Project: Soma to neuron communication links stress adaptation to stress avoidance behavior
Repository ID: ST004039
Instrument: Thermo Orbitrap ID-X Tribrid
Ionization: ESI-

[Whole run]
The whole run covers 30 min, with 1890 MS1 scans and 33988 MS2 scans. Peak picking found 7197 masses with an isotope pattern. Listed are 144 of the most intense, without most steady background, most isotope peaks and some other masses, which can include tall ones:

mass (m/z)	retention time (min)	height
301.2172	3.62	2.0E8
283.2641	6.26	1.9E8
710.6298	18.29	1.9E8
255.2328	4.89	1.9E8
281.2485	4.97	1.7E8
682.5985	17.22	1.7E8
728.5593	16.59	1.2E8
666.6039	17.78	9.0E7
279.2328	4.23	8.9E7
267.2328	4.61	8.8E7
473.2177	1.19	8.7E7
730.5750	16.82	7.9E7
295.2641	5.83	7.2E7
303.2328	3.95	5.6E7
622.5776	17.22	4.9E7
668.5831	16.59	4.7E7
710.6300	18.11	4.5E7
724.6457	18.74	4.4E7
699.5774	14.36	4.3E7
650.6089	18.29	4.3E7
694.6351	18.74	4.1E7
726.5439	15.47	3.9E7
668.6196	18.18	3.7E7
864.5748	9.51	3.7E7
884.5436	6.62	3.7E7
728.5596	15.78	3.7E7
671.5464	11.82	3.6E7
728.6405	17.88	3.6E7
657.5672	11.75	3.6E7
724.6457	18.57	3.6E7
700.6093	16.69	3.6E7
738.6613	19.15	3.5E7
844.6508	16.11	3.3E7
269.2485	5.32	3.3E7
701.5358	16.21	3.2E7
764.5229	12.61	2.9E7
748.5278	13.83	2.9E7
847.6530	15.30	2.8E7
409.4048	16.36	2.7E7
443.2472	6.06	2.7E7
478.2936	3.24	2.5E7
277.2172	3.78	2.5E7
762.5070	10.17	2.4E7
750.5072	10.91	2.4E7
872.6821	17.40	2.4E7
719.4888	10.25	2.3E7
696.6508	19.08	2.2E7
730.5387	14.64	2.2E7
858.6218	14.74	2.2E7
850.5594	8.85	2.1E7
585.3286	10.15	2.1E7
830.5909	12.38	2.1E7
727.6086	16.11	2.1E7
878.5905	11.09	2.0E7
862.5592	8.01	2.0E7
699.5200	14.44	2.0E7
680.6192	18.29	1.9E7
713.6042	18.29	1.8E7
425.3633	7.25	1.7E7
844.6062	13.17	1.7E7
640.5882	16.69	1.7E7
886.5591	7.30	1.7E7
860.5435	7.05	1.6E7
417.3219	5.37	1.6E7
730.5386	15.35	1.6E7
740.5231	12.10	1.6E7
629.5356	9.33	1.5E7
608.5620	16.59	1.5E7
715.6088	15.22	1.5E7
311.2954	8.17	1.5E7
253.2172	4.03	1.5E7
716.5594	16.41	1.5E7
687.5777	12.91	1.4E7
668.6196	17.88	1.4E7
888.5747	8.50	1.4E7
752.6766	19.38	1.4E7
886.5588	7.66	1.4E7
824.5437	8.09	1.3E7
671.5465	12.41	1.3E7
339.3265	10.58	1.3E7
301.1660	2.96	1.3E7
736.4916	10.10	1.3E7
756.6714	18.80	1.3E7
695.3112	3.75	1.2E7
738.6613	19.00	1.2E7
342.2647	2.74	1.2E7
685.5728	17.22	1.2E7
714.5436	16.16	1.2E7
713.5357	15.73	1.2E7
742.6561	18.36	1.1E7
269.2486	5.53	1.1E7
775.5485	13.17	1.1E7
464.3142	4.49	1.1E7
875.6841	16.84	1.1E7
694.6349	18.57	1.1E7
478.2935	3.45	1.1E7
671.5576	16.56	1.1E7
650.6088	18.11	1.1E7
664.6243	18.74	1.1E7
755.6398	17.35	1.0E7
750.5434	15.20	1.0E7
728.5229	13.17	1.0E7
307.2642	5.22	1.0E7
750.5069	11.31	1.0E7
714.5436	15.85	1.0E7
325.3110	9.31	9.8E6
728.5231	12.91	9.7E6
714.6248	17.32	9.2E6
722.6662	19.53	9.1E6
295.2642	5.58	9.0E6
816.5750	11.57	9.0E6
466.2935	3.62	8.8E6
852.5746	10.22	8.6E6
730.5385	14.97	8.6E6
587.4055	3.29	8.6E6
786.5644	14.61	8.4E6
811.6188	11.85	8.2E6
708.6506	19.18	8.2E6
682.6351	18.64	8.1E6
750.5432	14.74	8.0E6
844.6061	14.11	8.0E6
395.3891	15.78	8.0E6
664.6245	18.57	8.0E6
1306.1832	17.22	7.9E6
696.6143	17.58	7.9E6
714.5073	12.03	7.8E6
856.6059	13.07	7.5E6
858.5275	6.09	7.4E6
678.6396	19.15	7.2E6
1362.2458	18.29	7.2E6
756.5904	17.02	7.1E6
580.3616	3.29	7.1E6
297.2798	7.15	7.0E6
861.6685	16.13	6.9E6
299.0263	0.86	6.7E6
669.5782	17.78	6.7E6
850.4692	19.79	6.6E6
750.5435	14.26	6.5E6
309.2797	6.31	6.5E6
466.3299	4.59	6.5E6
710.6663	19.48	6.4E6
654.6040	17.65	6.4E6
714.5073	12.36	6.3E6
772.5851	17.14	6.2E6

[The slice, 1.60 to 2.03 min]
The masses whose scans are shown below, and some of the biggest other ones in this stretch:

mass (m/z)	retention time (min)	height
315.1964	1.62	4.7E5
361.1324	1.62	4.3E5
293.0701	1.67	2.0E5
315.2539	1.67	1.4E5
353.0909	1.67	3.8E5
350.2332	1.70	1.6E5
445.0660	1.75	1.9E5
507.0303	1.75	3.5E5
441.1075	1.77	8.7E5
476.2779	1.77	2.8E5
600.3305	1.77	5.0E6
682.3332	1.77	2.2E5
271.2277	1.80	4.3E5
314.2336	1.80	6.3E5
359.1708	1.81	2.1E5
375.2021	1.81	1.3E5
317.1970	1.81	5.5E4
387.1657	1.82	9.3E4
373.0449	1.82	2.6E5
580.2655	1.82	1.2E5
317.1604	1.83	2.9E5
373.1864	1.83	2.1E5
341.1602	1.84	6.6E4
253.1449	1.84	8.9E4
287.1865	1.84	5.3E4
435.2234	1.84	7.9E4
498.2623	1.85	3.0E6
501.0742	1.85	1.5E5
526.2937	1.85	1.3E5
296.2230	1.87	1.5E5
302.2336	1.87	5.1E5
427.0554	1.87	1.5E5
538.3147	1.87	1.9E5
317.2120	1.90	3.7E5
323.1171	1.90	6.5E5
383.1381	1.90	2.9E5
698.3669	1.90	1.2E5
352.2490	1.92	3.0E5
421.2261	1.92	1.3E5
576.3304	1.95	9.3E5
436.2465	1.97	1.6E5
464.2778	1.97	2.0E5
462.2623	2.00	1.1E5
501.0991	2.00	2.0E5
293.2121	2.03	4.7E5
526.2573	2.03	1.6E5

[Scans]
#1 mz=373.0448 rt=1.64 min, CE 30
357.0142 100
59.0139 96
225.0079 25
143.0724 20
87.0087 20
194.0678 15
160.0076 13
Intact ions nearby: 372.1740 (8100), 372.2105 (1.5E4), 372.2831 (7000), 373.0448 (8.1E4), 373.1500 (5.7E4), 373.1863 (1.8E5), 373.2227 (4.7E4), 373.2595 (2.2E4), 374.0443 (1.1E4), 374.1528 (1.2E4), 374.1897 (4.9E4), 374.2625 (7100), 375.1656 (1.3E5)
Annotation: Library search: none. Formula candidates: C12H13N4O8S- 0.09. The spectrum may be mixed.

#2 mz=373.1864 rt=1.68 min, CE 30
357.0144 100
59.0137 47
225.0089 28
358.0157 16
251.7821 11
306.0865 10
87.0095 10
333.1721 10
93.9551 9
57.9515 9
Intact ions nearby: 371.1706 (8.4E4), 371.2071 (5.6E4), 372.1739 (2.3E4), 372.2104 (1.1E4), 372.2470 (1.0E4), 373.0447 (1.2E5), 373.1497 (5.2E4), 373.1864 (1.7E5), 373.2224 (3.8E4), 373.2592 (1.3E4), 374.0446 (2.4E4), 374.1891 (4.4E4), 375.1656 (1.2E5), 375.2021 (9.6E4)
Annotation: Ion formula probably C18H29O8-. A better scan would help confirm this. Some main peaks are unassigned, so the spectrum may be mixed. The spectrum may be mixed.

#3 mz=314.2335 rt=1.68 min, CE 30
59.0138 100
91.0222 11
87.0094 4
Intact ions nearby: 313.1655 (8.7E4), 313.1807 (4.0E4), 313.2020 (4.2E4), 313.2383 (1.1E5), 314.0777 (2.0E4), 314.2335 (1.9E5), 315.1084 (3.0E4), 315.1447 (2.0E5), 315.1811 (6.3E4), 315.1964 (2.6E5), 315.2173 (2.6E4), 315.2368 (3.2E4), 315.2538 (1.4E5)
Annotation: Ion formula probably C17H32NO4-. A better scan would help confirm this.
Peaks:
- 59.0138 C2H3O2-
- 87.0094 C3H3O3-

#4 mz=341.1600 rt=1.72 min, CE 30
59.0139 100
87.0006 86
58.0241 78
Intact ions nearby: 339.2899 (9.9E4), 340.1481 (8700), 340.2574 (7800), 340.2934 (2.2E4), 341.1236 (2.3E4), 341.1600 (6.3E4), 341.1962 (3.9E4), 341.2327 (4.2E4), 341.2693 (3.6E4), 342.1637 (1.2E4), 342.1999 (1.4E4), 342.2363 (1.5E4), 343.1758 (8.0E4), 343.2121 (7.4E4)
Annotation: The ion is C17H25O7-. A better scan would help confirm this. The spectrum may be mixed.

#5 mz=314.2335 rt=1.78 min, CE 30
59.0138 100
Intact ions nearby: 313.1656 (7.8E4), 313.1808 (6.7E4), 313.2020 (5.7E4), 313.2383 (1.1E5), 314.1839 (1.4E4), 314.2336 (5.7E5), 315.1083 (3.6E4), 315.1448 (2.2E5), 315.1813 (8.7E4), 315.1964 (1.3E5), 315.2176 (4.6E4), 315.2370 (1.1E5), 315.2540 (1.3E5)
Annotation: The ion is C17H32NO4-.
Peaks:
- 59.0138 C2H3O2-

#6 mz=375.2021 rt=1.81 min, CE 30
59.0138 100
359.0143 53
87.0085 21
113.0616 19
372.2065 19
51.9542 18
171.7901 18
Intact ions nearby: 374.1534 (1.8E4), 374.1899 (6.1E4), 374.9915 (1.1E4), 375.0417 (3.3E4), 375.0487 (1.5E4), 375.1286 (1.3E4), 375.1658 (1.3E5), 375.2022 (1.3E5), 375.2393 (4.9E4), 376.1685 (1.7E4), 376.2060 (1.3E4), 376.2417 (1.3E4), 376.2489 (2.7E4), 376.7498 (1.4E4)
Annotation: The ion is C18H31O8-. A better scan would help confirm this. The spectrum may be mixed.
Peaks:
- 59.0138 C2H3O2-
- 87.0085 C3H3O3-
- 113.0616 C6H9O2-

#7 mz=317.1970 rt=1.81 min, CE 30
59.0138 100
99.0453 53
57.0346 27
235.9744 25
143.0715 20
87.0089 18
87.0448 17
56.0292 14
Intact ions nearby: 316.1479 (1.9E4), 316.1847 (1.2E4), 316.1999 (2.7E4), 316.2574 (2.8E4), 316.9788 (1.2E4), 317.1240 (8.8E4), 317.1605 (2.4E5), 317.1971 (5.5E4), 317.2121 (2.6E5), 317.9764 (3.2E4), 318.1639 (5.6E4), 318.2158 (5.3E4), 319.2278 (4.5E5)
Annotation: The ion is C16H29O6-.
Peaks:
- 57.0346 C3H5O-
- 59.0138 C2H3O2-
- 87.0089 C3H3O3-
- 87.0448 C4H7O2-
- 99.0453 C5H7O2-
- 143.0715 C7H11O3-

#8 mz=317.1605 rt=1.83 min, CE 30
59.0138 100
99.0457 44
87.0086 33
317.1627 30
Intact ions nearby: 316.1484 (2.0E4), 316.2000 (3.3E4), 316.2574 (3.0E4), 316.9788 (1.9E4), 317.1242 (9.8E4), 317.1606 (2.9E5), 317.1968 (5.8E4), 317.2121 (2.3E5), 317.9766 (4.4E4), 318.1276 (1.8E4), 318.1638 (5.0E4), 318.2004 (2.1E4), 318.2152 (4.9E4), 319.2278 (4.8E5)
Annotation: Ion formula probably C15H25O7-. The spectrum may be mixed.
Peaks:
- 59.0138 C2H3O2-
- 87.0086 C3H3O3-
- 99.0457 C5H7O2-
- 317.1627 C15H25O7- precursor

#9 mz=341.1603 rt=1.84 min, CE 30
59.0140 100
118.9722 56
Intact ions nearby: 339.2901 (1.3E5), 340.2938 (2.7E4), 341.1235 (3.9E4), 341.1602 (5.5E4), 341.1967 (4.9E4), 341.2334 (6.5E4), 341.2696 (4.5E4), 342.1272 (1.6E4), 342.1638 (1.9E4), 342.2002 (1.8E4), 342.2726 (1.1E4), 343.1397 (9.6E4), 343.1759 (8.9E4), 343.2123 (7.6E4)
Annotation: The ion is C17H25O7-. A better scan would help confirm this. The spectrum may be mixed.
Peaks:
- 59.0140 C2H3O2-

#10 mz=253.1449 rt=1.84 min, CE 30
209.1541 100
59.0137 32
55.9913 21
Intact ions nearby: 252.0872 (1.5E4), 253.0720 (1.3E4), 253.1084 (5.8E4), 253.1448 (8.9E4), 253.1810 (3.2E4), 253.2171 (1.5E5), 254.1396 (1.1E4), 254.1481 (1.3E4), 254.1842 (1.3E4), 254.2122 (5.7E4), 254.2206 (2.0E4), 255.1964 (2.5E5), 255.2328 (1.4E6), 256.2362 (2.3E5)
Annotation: Likely formula C14H22O4 ([M-H]-, ion C14H21O4-). A better scan would help confirm this. The spectrum may be mixed.
Peaks:
- 59.0137 C2H3O2-
- 209.1541 C13H21O2-
Structure candidates for C14H22O4 [M-H]-, most likely first:
- C=C1C(=O)OC(CCCCCCCC)C1C(=O)O, p=0.23
- 4-methyl-2-octyl-5-oxo-2H-furan-3-carboxylic acid, CCCCCCCCC1OC(=O)C(C)=C1C(=O)O, p=0.03
- other, p=0.74

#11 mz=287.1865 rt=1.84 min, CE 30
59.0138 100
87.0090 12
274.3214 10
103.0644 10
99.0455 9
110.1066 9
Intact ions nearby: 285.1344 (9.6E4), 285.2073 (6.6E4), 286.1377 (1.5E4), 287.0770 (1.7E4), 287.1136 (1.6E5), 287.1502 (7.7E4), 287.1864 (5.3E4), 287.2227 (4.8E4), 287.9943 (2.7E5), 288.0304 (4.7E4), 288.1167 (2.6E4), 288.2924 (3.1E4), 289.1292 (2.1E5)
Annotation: Ion formula probably C15H27O5-. The spectrum may be mixed.
Peaks:
- 59.0138 C2H3O2-
- 87.0090 C3H3O3-
- 99.0455 C5H7O2-

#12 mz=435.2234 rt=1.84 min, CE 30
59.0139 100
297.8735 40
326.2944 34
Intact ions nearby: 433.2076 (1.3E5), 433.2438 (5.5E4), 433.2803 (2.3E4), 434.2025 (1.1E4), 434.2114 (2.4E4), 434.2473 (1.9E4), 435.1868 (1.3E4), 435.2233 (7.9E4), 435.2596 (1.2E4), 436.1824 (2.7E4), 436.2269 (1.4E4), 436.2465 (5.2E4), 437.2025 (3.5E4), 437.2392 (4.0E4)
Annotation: Ion formula probably C20H35O10-. A better scan would help confirm this.
Peaks:
- 59.0139 C2H3O2-

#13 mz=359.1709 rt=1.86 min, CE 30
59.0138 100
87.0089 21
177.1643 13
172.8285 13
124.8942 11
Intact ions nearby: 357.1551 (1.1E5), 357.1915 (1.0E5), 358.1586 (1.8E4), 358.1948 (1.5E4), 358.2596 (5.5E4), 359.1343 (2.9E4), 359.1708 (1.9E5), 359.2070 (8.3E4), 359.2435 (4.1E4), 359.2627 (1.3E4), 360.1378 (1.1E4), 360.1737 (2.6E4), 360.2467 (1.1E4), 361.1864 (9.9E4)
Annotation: Ion formula probably C17H27O8-.
Peaks:
- 59.0138 C2H3O2-
- 87.0089 C3H3O3-
- 177.1643 C13H21-

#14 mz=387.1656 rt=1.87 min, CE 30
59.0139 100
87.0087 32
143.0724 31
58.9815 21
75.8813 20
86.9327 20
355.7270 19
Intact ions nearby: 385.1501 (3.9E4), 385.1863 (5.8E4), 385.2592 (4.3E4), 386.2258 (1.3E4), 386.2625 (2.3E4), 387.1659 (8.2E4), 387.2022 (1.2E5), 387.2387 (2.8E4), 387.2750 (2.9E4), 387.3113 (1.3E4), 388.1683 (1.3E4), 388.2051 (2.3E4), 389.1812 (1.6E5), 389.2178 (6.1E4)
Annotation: Ion formula probably C18H27O9-. A better scan would help confirm this. The spectrum may be mixed.
Peaks:
- 59.0139 C2H3O2-
- 87.0087 C3H3O3-

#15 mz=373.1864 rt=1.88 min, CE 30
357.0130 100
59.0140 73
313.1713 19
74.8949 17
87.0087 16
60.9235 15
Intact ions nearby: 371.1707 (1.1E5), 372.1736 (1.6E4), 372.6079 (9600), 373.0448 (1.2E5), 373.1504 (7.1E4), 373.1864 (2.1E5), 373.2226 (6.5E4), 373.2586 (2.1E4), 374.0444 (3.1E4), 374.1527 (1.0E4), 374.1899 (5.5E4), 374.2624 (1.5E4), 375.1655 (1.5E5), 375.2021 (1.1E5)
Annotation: The ion is C18H29O8-. A better scan would help confirm this. Some main peaks are unassigned, so the spectrum may be mixed. The spectrum may be mixed.

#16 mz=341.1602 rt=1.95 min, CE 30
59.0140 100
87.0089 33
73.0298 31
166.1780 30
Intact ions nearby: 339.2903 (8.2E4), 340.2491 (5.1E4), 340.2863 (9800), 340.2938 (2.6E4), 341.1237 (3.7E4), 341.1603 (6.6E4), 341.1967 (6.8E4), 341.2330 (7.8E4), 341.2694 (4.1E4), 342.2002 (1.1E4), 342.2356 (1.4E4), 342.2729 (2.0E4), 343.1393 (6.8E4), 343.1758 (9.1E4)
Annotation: Ion formula probably C17H25O7-. A better scan would help confirm this. The spectrum may be mixed.
Peaks:
- 59.0140 C2H3O2-
- 73.0298 C3H5O2-
- 87.0089 C3H3O3-

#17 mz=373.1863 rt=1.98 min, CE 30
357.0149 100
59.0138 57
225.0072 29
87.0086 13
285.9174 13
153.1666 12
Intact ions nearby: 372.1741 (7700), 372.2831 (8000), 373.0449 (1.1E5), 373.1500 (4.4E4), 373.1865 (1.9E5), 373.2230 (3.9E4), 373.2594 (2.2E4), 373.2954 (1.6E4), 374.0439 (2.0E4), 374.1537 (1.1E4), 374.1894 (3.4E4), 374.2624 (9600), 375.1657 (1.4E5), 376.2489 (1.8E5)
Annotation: The ion is C18H29O8-. A better scan would help confirm this. Some main peaks are unassigned, so the spectrum may be mixed. The spectrum may be mixed.

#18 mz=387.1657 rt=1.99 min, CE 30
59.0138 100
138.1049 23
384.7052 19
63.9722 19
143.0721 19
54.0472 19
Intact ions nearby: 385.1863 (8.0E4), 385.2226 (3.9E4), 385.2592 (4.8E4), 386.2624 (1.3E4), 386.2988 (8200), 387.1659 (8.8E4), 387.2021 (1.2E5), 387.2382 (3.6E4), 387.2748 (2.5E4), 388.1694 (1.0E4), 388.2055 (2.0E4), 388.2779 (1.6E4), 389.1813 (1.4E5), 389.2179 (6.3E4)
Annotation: Ion formula probably C18H27O9-. A better scan would help confirm this. The spectrum may be mixed.
Peaks:
- 59.0138 C2H3O2-
- 143.0721 C7H11O3-

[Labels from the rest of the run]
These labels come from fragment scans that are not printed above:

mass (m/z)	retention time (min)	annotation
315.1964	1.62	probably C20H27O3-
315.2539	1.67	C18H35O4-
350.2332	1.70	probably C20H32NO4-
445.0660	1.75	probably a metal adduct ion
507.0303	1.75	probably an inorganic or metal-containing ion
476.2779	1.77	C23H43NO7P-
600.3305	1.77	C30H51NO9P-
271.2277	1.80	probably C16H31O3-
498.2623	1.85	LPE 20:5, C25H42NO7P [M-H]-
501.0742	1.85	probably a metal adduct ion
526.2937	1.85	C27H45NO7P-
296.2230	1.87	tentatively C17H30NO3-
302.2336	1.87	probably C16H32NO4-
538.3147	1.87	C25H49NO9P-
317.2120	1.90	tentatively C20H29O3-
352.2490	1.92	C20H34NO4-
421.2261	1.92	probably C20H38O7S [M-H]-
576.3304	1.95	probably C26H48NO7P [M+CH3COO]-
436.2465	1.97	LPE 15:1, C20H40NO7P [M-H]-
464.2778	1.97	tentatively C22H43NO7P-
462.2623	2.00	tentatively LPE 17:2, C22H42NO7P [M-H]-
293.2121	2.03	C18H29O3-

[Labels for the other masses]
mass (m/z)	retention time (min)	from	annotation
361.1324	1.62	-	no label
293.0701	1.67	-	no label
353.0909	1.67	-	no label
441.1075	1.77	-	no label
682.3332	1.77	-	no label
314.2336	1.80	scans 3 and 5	tentatively C17H32NO4-
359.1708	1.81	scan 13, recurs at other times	tentatively C17H27O8- (perhaps background, or a peak's tail)
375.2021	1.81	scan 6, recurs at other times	probably C18H31O8- (the spectrum may be mixed) (perhaps background, or a peak's tail)
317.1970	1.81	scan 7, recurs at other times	C16H29O6- (perhaps background, or a peak's tail)
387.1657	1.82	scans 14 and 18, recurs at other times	tentatively C18H27O9- (the spectrum may be mixed) (perhaps background, or a peak's tail)
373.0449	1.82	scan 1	no label
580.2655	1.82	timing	probably [M-H+CH3COONa]- of the molecule that gives 498.2623 (LPE 20:5)
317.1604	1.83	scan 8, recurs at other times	tentatively C15H25O7- (the spectrum may be mixed) (perhaps background, or a peak's tail)
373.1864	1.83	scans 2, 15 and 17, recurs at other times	tentatively C18H29O8- (the spectrum may be mixed) (perhaps background, or a peak's tail)
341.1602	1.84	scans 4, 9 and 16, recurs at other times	probably C17H25O7- (the spectrum may be mixed) (perhaps background, or a peak's tail)
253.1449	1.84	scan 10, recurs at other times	probably C14H22O4 [M-H]- (the spectrum may be mixed) (perhaps background, or a peak's tail)
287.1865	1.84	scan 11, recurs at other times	tentatively C15H27O5- (the spectrum may be mixed) (perhaps background, or a peak's tail)
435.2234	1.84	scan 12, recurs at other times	tentatively C20H35O10- (perhaps background, or a peak's tail)
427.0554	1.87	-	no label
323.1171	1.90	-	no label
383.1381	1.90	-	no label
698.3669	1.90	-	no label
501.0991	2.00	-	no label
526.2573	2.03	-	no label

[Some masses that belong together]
- At 1.85 min, 2 masses probably come from one molecule, LPE 20:5 (C25H42NO7P): 498.2623 [M-H]- and 580.2655 [M-H+CH3COONa]-.